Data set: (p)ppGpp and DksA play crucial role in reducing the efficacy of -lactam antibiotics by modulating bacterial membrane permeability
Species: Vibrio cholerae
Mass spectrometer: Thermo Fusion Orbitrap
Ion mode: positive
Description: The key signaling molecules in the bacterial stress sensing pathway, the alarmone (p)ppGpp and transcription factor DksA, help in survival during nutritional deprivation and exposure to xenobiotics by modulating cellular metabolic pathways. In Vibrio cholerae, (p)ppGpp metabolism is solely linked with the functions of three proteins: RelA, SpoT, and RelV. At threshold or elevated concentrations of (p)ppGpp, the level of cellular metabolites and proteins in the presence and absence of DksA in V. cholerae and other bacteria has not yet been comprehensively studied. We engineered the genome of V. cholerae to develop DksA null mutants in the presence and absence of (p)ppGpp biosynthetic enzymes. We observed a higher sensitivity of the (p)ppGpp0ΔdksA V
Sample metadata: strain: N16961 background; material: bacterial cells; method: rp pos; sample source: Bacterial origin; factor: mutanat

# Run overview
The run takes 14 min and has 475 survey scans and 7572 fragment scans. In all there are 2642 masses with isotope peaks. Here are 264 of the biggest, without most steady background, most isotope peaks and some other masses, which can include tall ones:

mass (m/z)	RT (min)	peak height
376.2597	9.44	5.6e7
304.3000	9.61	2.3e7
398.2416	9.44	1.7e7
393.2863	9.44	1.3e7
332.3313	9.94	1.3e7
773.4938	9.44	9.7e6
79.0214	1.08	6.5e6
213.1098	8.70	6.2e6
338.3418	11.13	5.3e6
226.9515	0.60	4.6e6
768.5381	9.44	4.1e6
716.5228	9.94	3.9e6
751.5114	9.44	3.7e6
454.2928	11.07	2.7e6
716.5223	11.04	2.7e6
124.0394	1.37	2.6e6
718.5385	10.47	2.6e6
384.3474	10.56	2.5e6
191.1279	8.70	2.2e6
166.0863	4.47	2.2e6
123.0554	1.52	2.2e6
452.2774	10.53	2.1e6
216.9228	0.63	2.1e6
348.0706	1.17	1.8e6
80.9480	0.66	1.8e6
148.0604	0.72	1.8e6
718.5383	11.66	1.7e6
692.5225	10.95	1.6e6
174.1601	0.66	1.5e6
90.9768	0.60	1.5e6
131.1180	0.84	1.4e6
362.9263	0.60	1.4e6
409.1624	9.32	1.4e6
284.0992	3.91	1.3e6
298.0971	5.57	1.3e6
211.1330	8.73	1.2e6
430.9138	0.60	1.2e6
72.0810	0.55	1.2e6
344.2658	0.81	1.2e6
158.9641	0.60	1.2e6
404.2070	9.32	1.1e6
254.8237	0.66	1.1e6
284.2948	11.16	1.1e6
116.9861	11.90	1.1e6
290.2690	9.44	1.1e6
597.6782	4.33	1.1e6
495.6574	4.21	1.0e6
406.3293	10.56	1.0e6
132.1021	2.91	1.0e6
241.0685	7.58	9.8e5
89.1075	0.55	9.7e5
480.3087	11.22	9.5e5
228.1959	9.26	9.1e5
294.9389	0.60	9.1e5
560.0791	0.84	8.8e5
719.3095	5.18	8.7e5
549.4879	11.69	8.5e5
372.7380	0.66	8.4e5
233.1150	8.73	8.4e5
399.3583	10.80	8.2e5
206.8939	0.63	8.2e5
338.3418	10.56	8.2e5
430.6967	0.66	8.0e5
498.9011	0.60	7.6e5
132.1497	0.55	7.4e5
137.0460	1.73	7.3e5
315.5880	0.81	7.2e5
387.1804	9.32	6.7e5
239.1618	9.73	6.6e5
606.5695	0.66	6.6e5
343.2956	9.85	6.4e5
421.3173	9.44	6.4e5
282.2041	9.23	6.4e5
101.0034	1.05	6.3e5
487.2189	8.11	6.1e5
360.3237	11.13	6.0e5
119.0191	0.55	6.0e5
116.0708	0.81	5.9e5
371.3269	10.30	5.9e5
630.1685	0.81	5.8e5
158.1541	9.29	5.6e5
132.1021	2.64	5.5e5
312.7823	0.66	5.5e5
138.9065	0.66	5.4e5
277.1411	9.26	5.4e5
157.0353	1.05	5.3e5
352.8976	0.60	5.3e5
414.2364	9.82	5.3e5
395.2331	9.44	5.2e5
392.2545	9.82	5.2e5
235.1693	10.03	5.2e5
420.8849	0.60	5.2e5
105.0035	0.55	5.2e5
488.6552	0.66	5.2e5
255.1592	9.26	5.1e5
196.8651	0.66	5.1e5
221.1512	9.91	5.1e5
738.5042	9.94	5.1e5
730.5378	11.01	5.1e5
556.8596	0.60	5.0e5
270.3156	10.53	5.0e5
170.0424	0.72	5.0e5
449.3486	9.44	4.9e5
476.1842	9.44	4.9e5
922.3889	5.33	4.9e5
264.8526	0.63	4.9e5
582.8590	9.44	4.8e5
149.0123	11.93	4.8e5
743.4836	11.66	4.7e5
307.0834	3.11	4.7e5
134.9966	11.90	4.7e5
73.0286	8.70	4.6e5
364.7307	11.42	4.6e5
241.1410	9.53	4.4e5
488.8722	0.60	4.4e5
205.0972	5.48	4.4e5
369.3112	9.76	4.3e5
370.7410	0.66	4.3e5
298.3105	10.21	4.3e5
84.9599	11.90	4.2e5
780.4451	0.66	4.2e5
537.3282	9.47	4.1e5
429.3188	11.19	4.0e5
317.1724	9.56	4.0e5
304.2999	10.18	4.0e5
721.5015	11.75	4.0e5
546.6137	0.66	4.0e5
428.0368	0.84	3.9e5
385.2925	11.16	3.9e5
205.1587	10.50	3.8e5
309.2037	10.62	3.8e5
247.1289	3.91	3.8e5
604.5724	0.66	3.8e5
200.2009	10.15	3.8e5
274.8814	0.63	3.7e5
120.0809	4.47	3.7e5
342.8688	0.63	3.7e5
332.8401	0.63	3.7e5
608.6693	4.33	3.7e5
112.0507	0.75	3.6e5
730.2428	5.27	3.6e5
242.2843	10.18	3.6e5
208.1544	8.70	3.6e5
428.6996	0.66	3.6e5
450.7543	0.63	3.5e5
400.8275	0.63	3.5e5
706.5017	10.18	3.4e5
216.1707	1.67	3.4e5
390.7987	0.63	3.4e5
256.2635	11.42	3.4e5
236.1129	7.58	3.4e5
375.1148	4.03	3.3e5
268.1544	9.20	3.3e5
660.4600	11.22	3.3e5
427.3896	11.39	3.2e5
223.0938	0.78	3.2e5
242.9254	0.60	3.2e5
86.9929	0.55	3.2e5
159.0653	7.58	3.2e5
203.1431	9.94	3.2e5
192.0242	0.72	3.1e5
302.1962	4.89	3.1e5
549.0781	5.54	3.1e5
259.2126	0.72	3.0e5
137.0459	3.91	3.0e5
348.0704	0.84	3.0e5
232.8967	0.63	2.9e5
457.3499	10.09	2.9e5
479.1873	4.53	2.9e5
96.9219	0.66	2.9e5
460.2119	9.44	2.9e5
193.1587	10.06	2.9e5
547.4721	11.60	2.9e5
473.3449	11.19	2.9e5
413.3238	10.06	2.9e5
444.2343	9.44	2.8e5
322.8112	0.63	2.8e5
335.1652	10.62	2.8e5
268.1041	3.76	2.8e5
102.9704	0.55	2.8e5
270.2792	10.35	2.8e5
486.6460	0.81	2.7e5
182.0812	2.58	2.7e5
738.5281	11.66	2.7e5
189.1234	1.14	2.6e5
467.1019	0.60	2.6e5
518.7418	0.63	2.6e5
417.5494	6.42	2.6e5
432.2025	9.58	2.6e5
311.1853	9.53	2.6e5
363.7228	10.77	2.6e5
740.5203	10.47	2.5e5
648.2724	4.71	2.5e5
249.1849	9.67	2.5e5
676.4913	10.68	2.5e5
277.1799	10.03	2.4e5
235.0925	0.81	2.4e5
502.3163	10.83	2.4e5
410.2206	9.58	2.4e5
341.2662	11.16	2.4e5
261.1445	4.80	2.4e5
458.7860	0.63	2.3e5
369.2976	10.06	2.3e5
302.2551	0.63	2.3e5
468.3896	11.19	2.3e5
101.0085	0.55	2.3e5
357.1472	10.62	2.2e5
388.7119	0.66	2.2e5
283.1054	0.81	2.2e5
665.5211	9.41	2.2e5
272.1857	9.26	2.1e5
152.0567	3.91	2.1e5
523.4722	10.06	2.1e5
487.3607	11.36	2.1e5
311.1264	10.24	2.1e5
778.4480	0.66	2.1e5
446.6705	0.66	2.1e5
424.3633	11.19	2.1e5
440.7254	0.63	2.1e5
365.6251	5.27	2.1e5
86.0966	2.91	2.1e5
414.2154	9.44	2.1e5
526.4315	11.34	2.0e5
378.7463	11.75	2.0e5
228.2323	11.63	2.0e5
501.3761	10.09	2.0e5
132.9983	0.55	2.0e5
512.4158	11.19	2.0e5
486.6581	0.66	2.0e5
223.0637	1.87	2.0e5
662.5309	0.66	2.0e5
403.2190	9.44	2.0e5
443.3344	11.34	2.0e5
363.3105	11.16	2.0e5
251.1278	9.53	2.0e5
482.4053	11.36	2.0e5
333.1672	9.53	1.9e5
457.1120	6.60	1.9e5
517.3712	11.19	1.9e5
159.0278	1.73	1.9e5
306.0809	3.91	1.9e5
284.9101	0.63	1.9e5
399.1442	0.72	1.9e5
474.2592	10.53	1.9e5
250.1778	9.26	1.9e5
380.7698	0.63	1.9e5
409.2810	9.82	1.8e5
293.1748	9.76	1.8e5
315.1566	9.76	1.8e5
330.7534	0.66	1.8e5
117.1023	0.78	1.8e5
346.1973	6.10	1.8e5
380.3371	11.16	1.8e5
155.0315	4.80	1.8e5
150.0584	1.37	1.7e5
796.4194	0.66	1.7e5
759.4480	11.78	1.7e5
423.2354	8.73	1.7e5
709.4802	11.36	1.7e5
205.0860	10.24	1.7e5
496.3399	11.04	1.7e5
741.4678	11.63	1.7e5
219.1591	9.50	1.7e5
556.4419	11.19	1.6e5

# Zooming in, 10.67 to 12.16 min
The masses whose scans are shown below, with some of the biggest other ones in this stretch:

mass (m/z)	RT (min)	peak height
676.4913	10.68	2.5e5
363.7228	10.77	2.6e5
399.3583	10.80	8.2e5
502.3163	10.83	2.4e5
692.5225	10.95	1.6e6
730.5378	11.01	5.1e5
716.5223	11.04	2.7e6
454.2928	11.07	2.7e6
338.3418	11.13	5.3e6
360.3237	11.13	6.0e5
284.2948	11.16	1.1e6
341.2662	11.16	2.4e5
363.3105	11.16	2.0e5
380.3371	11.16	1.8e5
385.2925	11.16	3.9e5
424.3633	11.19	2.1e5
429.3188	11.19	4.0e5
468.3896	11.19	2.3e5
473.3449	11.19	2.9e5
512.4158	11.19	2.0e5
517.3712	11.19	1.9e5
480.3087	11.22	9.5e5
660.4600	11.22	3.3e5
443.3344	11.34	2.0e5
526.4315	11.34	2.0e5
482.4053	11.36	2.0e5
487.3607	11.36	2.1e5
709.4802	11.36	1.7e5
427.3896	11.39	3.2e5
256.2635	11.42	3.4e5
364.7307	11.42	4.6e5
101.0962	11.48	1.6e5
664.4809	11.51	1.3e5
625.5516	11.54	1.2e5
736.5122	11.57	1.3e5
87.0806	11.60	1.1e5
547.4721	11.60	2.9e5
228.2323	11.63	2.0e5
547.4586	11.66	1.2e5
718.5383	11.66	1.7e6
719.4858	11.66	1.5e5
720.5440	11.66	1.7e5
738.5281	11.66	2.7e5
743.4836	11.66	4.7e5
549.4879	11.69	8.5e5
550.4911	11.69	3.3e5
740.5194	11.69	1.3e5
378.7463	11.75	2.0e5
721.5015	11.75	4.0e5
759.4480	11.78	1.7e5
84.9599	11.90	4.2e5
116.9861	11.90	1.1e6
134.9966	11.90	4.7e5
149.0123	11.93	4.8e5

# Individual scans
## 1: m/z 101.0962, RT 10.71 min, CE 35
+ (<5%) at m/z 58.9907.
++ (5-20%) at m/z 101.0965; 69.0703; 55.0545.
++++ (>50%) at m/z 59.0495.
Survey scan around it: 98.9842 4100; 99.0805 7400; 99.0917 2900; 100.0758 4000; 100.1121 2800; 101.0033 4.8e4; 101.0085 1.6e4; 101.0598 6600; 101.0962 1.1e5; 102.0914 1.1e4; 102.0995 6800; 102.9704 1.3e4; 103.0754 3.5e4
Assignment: C6H13O+; most likely C6H12O as [M+H]+. No structure assigned. Likely class: Organooxygen compounds.
Peak formulas, by exact mass:
  55.0545 C4H7+ (C2H6O lost)
  59.0495 C3H7O+ (C3H6 lost)
  69.0703 C5H9+ (CH4O lost)
  101.0965 C6H13O+ precursor

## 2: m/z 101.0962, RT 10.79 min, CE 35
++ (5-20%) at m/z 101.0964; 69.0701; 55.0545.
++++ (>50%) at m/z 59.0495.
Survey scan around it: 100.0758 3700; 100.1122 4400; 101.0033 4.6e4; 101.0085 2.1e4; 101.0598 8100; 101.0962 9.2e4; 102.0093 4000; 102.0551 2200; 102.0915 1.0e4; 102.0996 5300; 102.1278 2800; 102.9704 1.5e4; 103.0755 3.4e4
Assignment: C6H13O+; most likely C6H12O as [M+H]+. No structure assigned.
Peak formulas, by exact mass:
  55.0545 C4H7+ (C2H6O lost)
  59.0495 C3H7O+ (C3H6 lost)
  69.0701 C5H9+ (CH4O lost)
  101.0964 C6H13O+ precursor

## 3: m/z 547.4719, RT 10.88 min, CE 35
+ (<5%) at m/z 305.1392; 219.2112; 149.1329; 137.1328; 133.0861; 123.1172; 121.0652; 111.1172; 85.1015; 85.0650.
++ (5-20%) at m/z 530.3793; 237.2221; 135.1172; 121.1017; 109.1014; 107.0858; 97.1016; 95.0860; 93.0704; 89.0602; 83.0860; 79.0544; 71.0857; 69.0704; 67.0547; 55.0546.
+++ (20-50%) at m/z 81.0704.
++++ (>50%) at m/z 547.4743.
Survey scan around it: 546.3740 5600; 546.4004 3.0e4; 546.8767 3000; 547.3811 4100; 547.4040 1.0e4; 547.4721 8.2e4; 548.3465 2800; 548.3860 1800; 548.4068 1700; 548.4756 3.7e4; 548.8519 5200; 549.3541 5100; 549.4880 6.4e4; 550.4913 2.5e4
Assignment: Ion formula C35H63O4+; adduct and structure open.
Peak formulas, by exact mass:
  55.0546 C4H7+
  67.0547 C5H7+
  69.0704 C5H9+
  71.0857 C5H11+
  79.0544 C6H7+
  81.0704 C6H9+
  83.0860 C6H11+
  85.0650 C5H9O+
  85.1015 C6H13+
  93.0704 C7H9+
  95.0860 C7H11+
  97.1016 C7H13+
  107.0858 C8H11+
  109.1014 C8H13+
  111.1172 C8H15+
  121.0652 C8H9O+
  121.1017 C9H13+
  123.1172 C9H15+
  135.1172 C10H15+
  137.1328 C10H17+
  149.1329 C11H17+
  219.2112 C16H27+
  237.2221 C16H29O+
  547.4743 C35H63O4+ precursor

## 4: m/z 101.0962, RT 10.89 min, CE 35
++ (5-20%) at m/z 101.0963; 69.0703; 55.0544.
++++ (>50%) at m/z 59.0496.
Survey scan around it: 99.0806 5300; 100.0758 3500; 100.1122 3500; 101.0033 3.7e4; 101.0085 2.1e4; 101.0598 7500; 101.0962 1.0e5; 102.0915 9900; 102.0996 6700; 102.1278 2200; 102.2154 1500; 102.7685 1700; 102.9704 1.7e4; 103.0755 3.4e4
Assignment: C6H13O+; most likely C6H12O as [M+H]+. No structure assigned.
Peak formulas, by exact mass:
  55.0544 C4H7+ (C2H6O lost)
  59.0496 C3H7O+ (C3H6 lost)
  69.0703 C5H9+ (CH4O lost)
  101.0963 C6H13O+ precursor

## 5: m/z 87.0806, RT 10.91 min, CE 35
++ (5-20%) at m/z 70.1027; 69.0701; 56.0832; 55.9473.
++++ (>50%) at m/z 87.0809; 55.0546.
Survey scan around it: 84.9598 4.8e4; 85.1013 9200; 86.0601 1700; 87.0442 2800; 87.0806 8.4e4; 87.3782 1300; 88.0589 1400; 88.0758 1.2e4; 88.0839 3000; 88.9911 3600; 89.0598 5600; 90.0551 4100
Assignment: C5H11O+; most likely C5H10O as [M+H]+. No structure assigned. Likely class: Organooxygen compounds.
Ranked candidates for C5H10O [M+H]+:
  Isovaleraldehyde, CC(C)CC=O 0.17
  2-methylbutanal, CCC(C)C=O 0.09
  2-methyl-3-buten-2-ol, C=CC(C)(C)O 0.06
  2-penten-1-ol, CCC=CCO 0.04
  not listed 0.64
Peak formulas, by exact mass:
  55.0546 C4H7+ (CH4O lost)
  69.0701 C5H9+ (H2O lost)
  87.0809 C5H11O+ precursor

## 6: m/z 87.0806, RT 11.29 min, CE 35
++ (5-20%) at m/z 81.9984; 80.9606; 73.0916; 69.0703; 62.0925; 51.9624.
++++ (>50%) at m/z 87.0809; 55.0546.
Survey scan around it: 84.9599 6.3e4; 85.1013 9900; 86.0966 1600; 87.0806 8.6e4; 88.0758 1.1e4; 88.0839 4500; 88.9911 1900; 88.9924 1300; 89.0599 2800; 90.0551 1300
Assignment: C5H11O+; most likely C5H10O as [M+H]+. No structure assigned.
Ranked candidates for C5H10O [M+H]+:
  2-Pentanone, CCCC(C)=O 0.31
  Methyl isopropyl ketone, CC(=O)C(C)C 0.08
  3-Pentanone, CCC(=O)CC 0.05
  not listed 0.56
Peak formulas, by exact mass:
  55.0546 C4H7+ (CH4O lost)
  69.0703 C5H9+ (H2O lost)
  87.0809 C5H11O+ precursor

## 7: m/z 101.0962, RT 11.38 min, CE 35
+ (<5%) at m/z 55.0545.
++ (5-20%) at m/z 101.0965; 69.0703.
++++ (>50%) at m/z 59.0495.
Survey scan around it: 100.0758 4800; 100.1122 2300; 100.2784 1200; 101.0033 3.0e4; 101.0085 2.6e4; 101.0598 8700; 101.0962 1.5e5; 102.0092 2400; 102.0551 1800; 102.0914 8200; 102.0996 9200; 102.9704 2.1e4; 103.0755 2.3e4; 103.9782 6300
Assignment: Tentatively Methyl isobutyl ketone, CC(=O)CC(C)C (C6H12O, [M+H]+).
Ranked candidates for C6H12O [M+H]+:
  Methyl isobutyl ketone, CC(=O)CC(C)C 0.67
  not listed 0.33
Peak formulas, by exact mass:
  55.0545 C4H7+ (C2H6O lost)
  59.0495 C3H7O+ (C3H6 lost)
  69.0703 C5H9+ (CH4O lost)
  101.0965 C6H13O+ precursor

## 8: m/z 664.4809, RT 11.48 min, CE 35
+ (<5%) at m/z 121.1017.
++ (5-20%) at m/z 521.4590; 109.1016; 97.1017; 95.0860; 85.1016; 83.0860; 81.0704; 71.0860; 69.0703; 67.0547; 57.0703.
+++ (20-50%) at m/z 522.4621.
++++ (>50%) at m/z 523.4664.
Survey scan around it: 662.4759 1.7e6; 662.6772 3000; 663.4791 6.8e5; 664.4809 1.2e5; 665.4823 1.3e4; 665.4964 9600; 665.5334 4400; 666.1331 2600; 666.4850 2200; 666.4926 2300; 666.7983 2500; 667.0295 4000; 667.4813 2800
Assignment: By mass alone: 109.1016 C8H13+, 97.1017 C7H13+, 95.0860 C7H11+, 85.1016 C6H13+, 83.0860 C6H11+, 81.0704 C6H9+, 71.0860 C5H11+, 69.0703 C5H9+, 67.0547 C5H7+, 57.0703 C4H9+. No confident formula. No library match.

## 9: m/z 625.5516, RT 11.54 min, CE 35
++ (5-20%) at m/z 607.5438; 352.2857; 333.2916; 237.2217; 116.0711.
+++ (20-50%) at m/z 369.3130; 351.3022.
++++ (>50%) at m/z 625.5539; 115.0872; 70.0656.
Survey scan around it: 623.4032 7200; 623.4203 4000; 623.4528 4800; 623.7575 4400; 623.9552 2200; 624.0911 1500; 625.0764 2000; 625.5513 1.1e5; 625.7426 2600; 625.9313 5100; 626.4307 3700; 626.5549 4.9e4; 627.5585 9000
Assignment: Tentatively CCCCCCCCCCCCCCCC(=O)OC(CCCCCCCCCCCCC)CC(=O)NC(CCCN)C(=O)O or a related isomer (C37H72N2O5, [M+H]+).
Ranked candidates for C37H72N2O5 [M+H]+:
  CCCCCCCCCCCCCCCC(=O)OC(CCCCCCCCCCCCC)CC(=O)NC(CCCN)C(=O)O 0.42
  CCCCCCCCCCCCCCCC(=O)OC(CCCCCCCC)CCCCCCC(=O)NC(CCCN)C(=O)O 0.04
  not listed 0.54
Peak formulas, by exact mass:
  70.0656 C4H8N+
  115.0872 C5H11N2O+
  116.0711 C5H10NO2+
  237.2217 C16H29O+
  333.2916 C21H37N2O+
  351.3022 C21H39N2O2+
  352.2857 C21H38NO3+
  369.3130 C21H41N2O3+
  607.5438 C37H71N2O4+ (H2O lost)
  625.5539 C37H73N2O5+ precursor

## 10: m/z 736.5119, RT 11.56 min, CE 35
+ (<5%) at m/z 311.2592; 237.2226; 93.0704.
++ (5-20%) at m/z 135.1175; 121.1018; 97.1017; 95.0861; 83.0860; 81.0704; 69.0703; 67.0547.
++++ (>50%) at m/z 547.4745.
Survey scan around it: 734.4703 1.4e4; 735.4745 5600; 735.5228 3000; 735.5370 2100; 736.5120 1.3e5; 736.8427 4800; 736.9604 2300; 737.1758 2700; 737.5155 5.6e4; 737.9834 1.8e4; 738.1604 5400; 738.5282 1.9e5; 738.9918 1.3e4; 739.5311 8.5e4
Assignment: phosphatidylglycerol (or its isomer BMP); PG 32:2; C38H71O10P; [M+NH4]+.
Peak formulas, by exact mass:
  67.0547 C5H7+
  69.0703 C5H9+
  81.0704 C6H9+
  83.0860 C6H11+
  93.0704 C7H9+
  95.0861 C7H11+
  97.1017 C7H13+
  121.1018 C9H13+
  135.1175 C10H15+
  237.2226 C16H29O+
  311.2592 C19H35O3+
  547.4745 C35H63O4+

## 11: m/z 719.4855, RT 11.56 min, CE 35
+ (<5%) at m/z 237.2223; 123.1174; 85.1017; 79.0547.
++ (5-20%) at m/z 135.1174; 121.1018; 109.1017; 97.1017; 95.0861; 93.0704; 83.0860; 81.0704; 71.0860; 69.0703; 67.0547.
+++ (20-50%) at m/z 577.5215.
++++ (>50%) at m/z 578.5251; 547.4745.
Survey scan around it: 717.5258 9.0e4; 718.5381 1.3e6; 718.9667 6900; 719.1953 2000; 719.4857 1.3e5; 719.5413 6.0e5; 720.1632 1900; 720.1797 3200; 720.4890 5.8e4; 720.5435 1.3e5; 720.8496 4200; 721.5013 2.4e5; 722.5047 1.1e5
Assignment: Elutes with scan 10, and together they fit one molecule, C38H71O10P, as [M+NH4]+ there and [M+H]+ here. That would make the ion C38H72O10P+.
Peak formulas, by exact mass:
  67.0547 C5H7+
  69.0703 C5H9+
  71.0860 C5H11+
  79.0547 C6H7+
  81.0704 C6H9+
  83.0860 C6H11+
  85.1017 C6H13+
  93.0704 C7H9+
  95.0861 C7H11+
  97.1017 C7H13+
  109.1017 C8H13+
  121.1018 C9H13+
  123.1174 C9H15+
  135.1174 C10H15+
  237.2223 C16H29O+
  547.4745 C35H63O4+ (C3H9O6P lost)
  577.5215 C37H69O4+ (CH3O6P lost)

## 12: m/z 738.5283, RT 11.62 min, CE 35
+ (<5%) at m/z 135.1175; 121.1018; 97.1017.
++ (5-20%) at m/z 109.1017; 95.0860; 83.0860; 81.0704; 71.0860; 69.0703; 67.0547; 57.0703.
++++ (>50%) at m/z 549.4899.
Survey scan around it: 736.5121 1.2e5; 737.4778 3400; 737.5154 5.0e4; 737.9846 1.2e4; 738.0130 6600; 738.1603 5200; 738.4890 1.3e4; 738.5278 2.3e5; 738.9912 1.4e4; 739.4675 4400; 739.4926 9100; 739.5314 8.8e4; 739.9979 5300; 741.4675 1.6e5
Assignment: Level 3: PG 32:1 | C38H73O10P | [M+NH4]+.
Peak formulas, by exact mass:
  57.0703 C4H9+
  67.0547 C5H7+
  69.0703 C5H9+
  71.0860 C5H11+
  81.0704 C6H9+
  83.0860 C6H11+
  95.0860 C7H11+
  97.1017 C7H13+
  109.1017 C8H13+
  121.1018 C9H13+
  135.1175 C10H15+
  549.4899 C35H65O4+

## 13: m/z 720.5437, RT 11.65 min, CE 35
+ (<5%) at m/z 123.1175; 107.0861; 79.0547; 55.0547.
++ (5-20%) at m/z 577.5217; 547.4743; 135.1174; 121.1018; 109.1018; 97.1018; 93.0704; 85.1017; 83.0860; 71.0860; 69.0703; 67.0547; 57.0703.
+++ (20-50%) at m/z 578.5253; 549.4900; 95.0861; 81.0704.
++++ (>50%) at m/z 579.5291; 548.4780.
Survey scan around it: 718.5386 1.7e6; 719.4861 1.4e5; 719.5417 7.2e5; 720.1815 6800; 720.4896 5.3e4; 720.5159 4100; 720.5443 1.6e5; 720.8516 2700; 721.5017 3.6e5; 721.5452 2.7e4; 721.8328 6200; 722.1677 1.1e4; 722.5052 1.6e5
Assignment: By mass alone: 135.1174 C10H15+, 121.1018 C9H13+, 109.1018 C8H13+, 97.1018 C7H13+, 95.0861 C7H11+, 93.0704 C7H9+, 85.1017 C6H13+, 83.0860 C6H11+, 81.0704 C6H9+, 71.0860 C5H11+, 69.0703 C5H9+, 67.0547 C5H7+, 57.0703 C4H9+. No confident formula. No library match.

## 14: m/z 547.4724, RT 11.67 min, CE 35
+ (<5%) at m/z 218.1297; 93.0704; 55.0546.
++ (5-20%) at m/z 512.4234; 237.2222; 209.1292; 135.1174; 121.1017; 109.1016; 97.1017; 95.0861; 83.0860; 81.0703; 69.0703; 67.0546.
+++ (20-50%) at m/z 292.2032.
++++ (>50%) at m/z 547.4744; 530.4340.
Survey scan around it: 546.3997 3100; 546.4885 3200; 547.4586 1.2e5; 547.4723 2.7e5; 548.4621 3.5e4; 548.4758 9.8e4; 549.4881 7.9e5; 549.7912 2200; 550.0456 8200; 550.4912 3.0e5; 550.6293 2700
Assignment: Ion formula probably C35H63O4+.

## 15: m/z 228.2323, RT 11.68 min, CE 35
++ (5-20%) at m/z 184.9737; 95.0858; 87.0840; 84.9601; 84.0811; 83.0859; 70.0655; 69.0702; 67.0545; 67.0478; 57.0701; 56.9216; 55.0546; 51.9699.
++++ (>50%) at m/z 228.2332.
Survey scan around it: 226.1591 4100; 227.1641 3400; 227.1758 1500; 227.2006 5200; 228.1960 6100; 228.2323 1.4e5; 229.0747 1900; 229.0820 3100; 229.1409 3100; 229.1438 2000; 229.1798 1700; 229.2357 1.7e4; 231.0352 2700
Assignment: C14H30NO+; most likely C14H29NO as [M+H]+. No structure assigned.
Peak formulas, by exact mass:
  55.0546 C4H7+ (C10H23NO lost)
  57.0701 C4H9+ (C10H21NO lost)
  67.0545 C5H7+
  69.0702 C5H9+ (C9H21NO lost)
  70.0655 C4H8N+ (C10H22O lost)
  83.0859 C6H11+ (C8H19NO lost)
  84.0811 C5H10N+ (C9H20O lost)
  95.0858 C7H11+
  228.2332 C14H30NO+ precursor

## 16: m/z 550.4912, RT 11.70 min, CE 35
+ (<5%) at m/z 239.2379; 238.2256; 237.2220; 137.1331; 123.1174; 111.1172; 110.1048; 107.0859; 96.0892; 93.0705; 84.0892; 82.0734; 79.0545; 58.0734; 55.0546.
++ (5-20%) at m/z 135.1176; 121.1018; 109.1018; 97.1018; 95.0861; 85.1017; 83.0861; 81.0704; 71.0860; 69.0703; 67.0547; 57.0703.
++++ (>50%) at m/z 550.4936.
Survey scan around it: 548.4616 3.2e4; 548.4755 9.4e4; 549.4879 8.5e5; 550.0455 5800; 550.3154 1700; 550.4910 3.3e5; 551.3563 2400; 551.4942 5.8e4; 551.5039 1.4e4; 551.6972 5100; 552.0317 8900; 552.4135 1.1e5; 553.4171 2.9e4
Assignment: Ion formula probably C35H65O4+.

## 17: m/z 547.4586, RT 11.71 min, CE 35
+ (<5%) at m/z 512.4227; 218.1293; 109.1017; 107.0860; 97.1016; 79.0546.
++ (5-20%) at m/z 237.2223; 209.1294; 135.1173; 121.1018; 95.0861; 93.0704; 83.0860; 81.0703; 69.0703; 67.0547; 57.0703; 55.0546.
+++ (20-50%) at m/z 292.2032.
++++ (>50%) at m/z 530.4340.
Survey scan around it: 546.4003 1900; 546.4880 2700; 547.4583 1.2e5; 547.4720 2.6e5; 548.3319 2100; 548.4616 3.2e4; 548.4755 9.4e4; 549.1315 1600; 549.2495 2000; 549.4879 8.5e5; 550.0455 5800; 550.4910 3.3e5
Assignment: C32H59N4O3+; most likely C32H55N3O3 as [M+NH4]+. No structure assigned. The spectrum may be mixed.
Ranked candidates for C32H55N3O3 [M+NH4]+:
  CCCCCCCCCCCCCCCC(=O)Nc1cc(NC(=O)C(C)(C)C)cc(NC(=O)C(C)(C)C)c1 (in silico) 0.18
  not listed 0.82
Peak formulas, by exact mass:
  55.0546 C4H7+
  57.0703 C4H9+
  67.0547 C5H7+
  69.0703 C5H9+
  79.0546 C6H7+
  81.0703 C6H9+
  83.0860 C6H11+
  93.0704 C7H9+
  95.0861 C7H11+
  97.1016 C7H13+
  107.0860 C8H11+
  109.1017 C8H13+
  121.1018 C9H13+
  135.1173 C10H15+
  209.1294 C11H17N2O2+
  218.1293 C12H16N3O+
  237.2223 C16H29O+
  292.2032 C16H26N3O2+
  512.4227 C32H54N3O2+ (H2O + NH3 lost)
  530.4340 C32H56N3O3+ (NH3 lost)

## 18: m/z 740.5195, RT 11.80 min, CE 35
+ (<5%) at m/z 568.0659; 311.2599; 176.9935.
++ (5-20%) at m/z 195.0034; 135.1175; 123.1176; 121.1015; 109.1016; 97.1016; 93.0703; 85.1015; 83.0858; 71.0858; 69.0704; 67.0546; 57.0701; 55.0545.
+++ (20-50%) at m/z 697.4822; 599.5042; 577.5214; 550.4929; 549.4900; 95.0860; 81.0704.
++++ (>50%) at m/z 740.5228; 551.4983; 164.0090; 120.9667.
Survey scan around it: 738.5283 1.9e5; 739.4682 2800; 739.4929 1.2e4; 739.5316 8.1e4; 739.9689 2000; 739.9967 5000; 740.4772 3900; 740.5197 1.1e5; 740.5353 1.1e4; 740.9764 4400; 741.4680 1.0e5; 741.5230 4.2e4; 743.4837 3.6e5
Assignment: C39H76NNaO8P+; most likely C39H76NO8P as [M+Na]+. No structure assigned. Likely class: Glycerophospholipids.
Peak formulas, by exact mass:
  55.0545 C4H7+
  57.0701 C4H9+
  67.0546 C5H7+
  69.0704 C5H9+
  71.0858 C5H11+
  81.0704 C6H9+
  83.0858 C6H11+
  85.1015 C6H13+
  93.0703 C7H9+
  95.0860 C7H11+
  97.1016 C7H13+
  109.1016 C8H13+
  121.1015 C9H13+
  123.1176 C9H15+
  135.1175 C10H15+
  164.0090 C2H8NNaO4P+
  176.9935 C3H7NaO5P+
  195.0034 C3H9NaO6P+
  311.2599 C19H35O3+
  549.4900 C35H65O4+ (C4H11NNaO4P lost)
  577.5214 C37H69O4+ (C2H7NNaO4P lost)
  599.5042 C37H68NaO4+ (C2H8NO4P lost)
  697.4822 C37H71NaO8P+ (C2H5N lost)
  740.5228 C39H76NNaO8P+ precursor

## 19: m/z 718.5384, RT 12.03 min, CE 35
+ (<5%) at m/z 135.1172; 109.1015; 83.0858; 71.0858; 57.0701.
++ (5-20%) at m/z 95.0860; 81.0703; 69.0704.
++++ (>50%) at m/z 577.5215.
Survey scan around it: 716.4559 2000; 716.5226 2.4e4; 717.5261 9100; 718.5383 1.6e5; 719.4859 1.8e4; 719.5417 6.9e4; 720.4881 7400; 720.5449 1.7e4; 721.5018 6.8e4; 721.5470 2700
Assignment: PE 34:1, C39H76NO8P, [M+H]+; phosphatidylethanolamine by its class-specific fragments.
Peak formulas, by exact mass:
  57.0701 C4H9+
  69.0704 C5H9+
  71.0858 C5H11+
  81.0703 C6H9+
  83.0858 C6H11+
  95.0860 C7H11+
  109.1015 C8H13+
  135.1172 C10H15+
  577.5215 C37H69O4+ (C2H8NO4P lost)

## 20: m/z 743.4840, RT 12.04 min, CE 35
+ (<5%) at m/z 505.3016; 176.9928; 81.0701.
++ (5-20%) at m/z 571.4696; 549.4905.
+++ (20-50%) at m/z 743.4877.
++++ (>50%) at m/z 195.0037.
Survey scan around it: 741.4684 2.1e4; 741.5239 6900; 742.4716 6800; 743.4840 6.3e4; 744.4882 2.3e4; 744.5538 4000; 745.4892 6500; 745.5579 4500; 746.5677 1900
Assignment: This mass peaks at the same time as that of scan 12, and together they fit one molecule, C38H73O10P, as [M+NH4]+ there and [M+Na]+ here. That would make the ion C38H73NaO10P+.
Peak formulas, by exact mass:
  81.0701 C6H9+
  176.9928 C3H7NaO5P+
  195.0037 C3H9NaO6P+
  549.4905 C35H65O4+ (C3H8NaO6P lost)
  743.4877 C38H73NaO10P+ precursor

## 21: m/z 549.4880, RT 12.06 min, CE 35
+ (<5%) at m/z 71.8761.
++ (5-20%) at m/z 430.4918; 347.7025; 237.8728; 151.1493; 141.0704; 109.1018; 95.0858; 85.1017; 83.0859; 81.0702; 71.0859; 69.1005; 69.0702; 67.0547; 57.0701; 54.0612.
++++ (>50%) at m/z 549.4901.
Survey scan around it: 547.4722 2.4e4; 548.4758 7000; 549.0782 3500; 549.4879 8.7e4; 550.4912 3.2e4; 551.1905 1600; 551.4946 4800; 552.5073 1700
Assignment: Ion formula probably C35H65O4+.
Peak formulas, by exact mass:
  57.0701 C4H9+
  67.0547 C5H7+
  69.0702 C5H9+
  71.0859 C5H11+
  81.0702 C6H9+
  83.0859 C6H11+
  85.1017 C6H13+
  95.0858 C7H11+
  109.1018 C8H13+
  141.0704 C11H9+
  151.1493 C11H19+
  549.4901 C35H65O4+ precursor

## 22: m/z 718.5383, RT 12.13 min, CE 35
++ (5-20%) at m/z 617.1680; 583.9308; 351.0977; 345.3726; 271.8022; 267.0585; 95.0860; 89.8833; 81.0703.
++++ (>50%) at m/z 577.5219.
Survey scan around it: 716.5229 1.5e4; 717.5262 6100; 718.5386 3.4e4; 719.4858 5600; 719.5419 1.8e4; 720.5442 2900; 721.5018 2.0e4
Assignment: Fragments are those of a phosphatidylethanolamine. Mass fits PE 34:1, C39H76NO8P, as [M+H]+.
Peak formulas, by exact mass:
  81.0703 C6H9+
  95.0860 C7H11+
  577.5219 C37H69O4+ (C2H8NO4P lost)

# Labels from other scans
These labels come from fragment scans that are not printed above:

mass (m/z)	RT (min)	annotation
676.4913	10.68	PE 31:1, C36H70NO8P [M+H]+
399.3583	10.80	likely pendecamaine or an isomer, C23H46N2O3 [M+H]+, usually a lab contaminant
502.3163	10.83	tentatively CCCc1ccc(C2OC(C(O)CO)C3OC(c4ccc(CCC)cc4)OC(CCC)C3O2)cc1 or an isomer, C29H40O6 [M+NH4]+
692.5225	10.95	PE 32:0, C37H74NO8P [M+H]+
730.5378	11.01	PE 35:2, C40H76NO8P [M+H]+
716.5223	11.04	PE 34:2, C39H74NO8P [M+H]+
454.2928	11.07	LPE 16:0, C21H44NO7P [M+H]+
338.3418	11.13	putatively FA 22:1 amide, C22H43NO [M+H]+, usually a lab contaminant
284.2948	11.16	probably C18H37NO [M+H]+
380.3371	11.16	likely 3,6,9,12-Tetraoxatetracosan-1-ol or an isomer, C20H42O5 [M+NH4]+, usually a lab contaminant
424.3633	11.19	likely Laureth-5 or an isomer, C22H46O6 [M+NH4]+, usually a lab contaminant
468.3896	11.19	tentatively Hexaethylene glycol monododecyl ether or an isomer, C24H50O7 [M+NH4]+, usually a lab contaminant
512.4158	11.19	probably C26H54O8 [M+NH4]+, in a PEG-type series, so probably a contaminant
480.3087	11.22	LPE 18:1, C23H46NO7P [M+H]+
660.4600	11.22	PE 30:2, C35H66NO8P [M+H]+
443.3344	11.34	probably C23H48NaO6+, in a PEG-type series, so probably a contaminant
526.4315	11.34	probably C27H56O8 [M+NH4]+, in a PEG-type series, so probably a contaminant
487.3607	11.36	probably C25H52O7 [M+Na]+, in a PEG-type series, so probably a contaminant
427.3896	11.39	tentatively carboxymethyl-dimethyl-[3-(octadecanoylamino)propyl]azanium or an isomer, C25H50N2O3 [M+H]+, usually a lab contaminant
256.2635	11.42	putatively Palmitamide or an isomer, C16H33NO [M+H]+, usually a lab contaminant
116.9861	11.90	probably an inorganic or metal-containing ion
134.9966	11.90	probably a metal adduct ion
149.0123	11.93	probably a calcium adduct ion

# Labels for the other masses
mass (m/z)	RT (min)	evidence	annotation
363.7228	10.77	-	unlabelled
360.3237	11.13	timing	probably [M+Na]+ of the molecule that gives 338.3418 (putatively FA 22:1 amide), usually a lab contaminant
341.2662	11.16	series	probably a PEG-type polymer or detergent, in a series 44.026 Da apart in neutral mass
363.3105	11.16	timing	probably [M+H]+ of the molecule that gives 380.3371 (likely 3,6,9,12-Tetraoxatetracosan-1-ol or an isomer), usually a lab contaminant
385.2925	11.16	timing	probably [M+Na]+ of the molecule that gives 380.3371 (likely 3,6,9,12-Tetraoxatetracosan-1-ol or an isomer), usually a lab contaminant
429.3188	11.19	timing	probably [M+Na]+ of the molecule that gives 424.3633 (likely Laureth-5 or an isomer), usually a lab contaminant
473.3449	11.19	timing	probably [M+Na]+ of the molecule that gives 468.3896 (tentatively Hexaethylene glycol monododecyl ether or an isomer), usually a lab contaminant
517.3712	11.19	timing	probably [M+Na]+ of the molecule that gives 512.4158 (C26H54O8), in a PEG-type series, so probably a contaminant
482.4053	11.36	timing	probably [M+NH4]+ of the molecule that gives 487.3607 (C25H52O7), in a PEG-type series, so probably a contaminant
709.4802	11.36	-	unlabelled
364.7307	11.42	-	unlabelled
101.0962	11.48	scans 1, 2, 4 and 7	tentatively Methyl isobutyl ketone, C6H12O [M+H]+, usually a lab contaminant
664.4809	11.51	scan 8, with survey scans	probably an isotope peak of 662.4758
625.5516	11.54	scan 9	tentatively CCCCCCCCCCCCCCCC(=O)OC(CCCCCCCCCCCCC)CC(=O)NC(CCCN)C(=O)O or an isomer, C37H72N2O5 [M+H]+
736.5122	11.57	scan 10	PG 32:2 or its isomer BMP, C38H71O10P [M+NH4]+
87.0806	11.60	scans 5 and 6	probably C5H10O [M+H]+
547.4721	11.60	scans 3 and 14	C35H63O4+
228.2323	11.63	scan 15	probably C14H29NO [M+H]+
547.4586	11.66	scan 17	probably C32H55N3O3 [M+NH4]+ (the spectrum may be mixed)
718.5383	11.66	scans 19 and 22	PE 34:1, C39H76NO8P [M+H]+
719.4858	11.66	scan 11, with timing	probably [M+H]+ of the molecule that gives 736.5122 (PG 32:2 or its isomer BMP)
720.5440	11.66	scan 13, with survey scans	probably an isotope peak of 718.5383
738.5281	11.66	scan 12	PG 32:1 or its isomer BMP, C38H73O10P [M+NH4]+
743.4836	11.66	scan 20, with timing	probably [M+Na]+ of the molecule that gives 738.5281 (PG 32:1 or its isomer BMP)
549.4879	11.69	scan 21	tentatively C35H65O4+
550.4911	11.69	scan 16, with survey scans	probably an isotope peak of 549.4879
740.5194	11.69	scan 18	probably C39H76NO8P [M+Na]+
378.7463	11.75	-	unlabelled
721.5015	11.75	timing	probably [M+H]+ of the molecule that gives 738.5281 (PG 32:1 or its isomer BMP)
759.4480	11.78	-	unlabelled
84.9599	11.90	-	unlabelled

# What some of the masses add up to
- At 11.13 min, 2 masses probably come from one molecule, putatively FA 22:1 amide (C22H43NO), usually a lab contaminant: 338.3418 [M+H]+ and 360.3237 [M+Na]+.
- At 11.16 min, 3 masses probably come from one molecule, likely 3,6,9,12-Tetraoxatetracosan-1-ol or an isomer (C20H42O5), usually a lab contaminant: 380.3371 [M+NH4]+, 363.3105 [M+H]+ and 385.2925 [M+Na]+.
- At 11.19 min, 2 masses probably come from one molecule, likely Laureth-5 or an isomer (C22H46O6), usually a lab contaminant: 424.3633 [M+NH4]+ and 429.3188 [M+Na]+.
- At 11.19 min, 2 masses probably come from one molecule, tentatively Hexaethylene glycol monododecyl ether or an isomer (C24H50O7), usually a lab contaminant: 468.3896 [M+NH4]+ and 473.3449 [M+Na]+.
- At 11.19 min, 2 masses probably come from one molecule, C26H54O8, in a PEG-type series, so probably a contaminant: 512.4158 [M+NH4]+ and 517.3712 [M+Na]+.
- At 11.36 min, 2 masses probably come from one molecule, C25H52O7, in a PEG-type series, so probably a contaminant: 487.3607 [M+Na]+ and 482.4053 [M+NH4]+.
- At 11.57 min, 2 masses probably come from one molecule, PG 32:2 or its isomer BMP (C38H71O10P): 736.5122 [M+NH4]+ and 719.4858 [M+H]+.
- At 11.66 min, 3 masses probably come from one molecule, PG 32:1 or its isomer BMP (C38H73O10P): 738.5281 [M+NH4]+, 721.5015 [M+H]+ and 743.4836 [M+Na]+.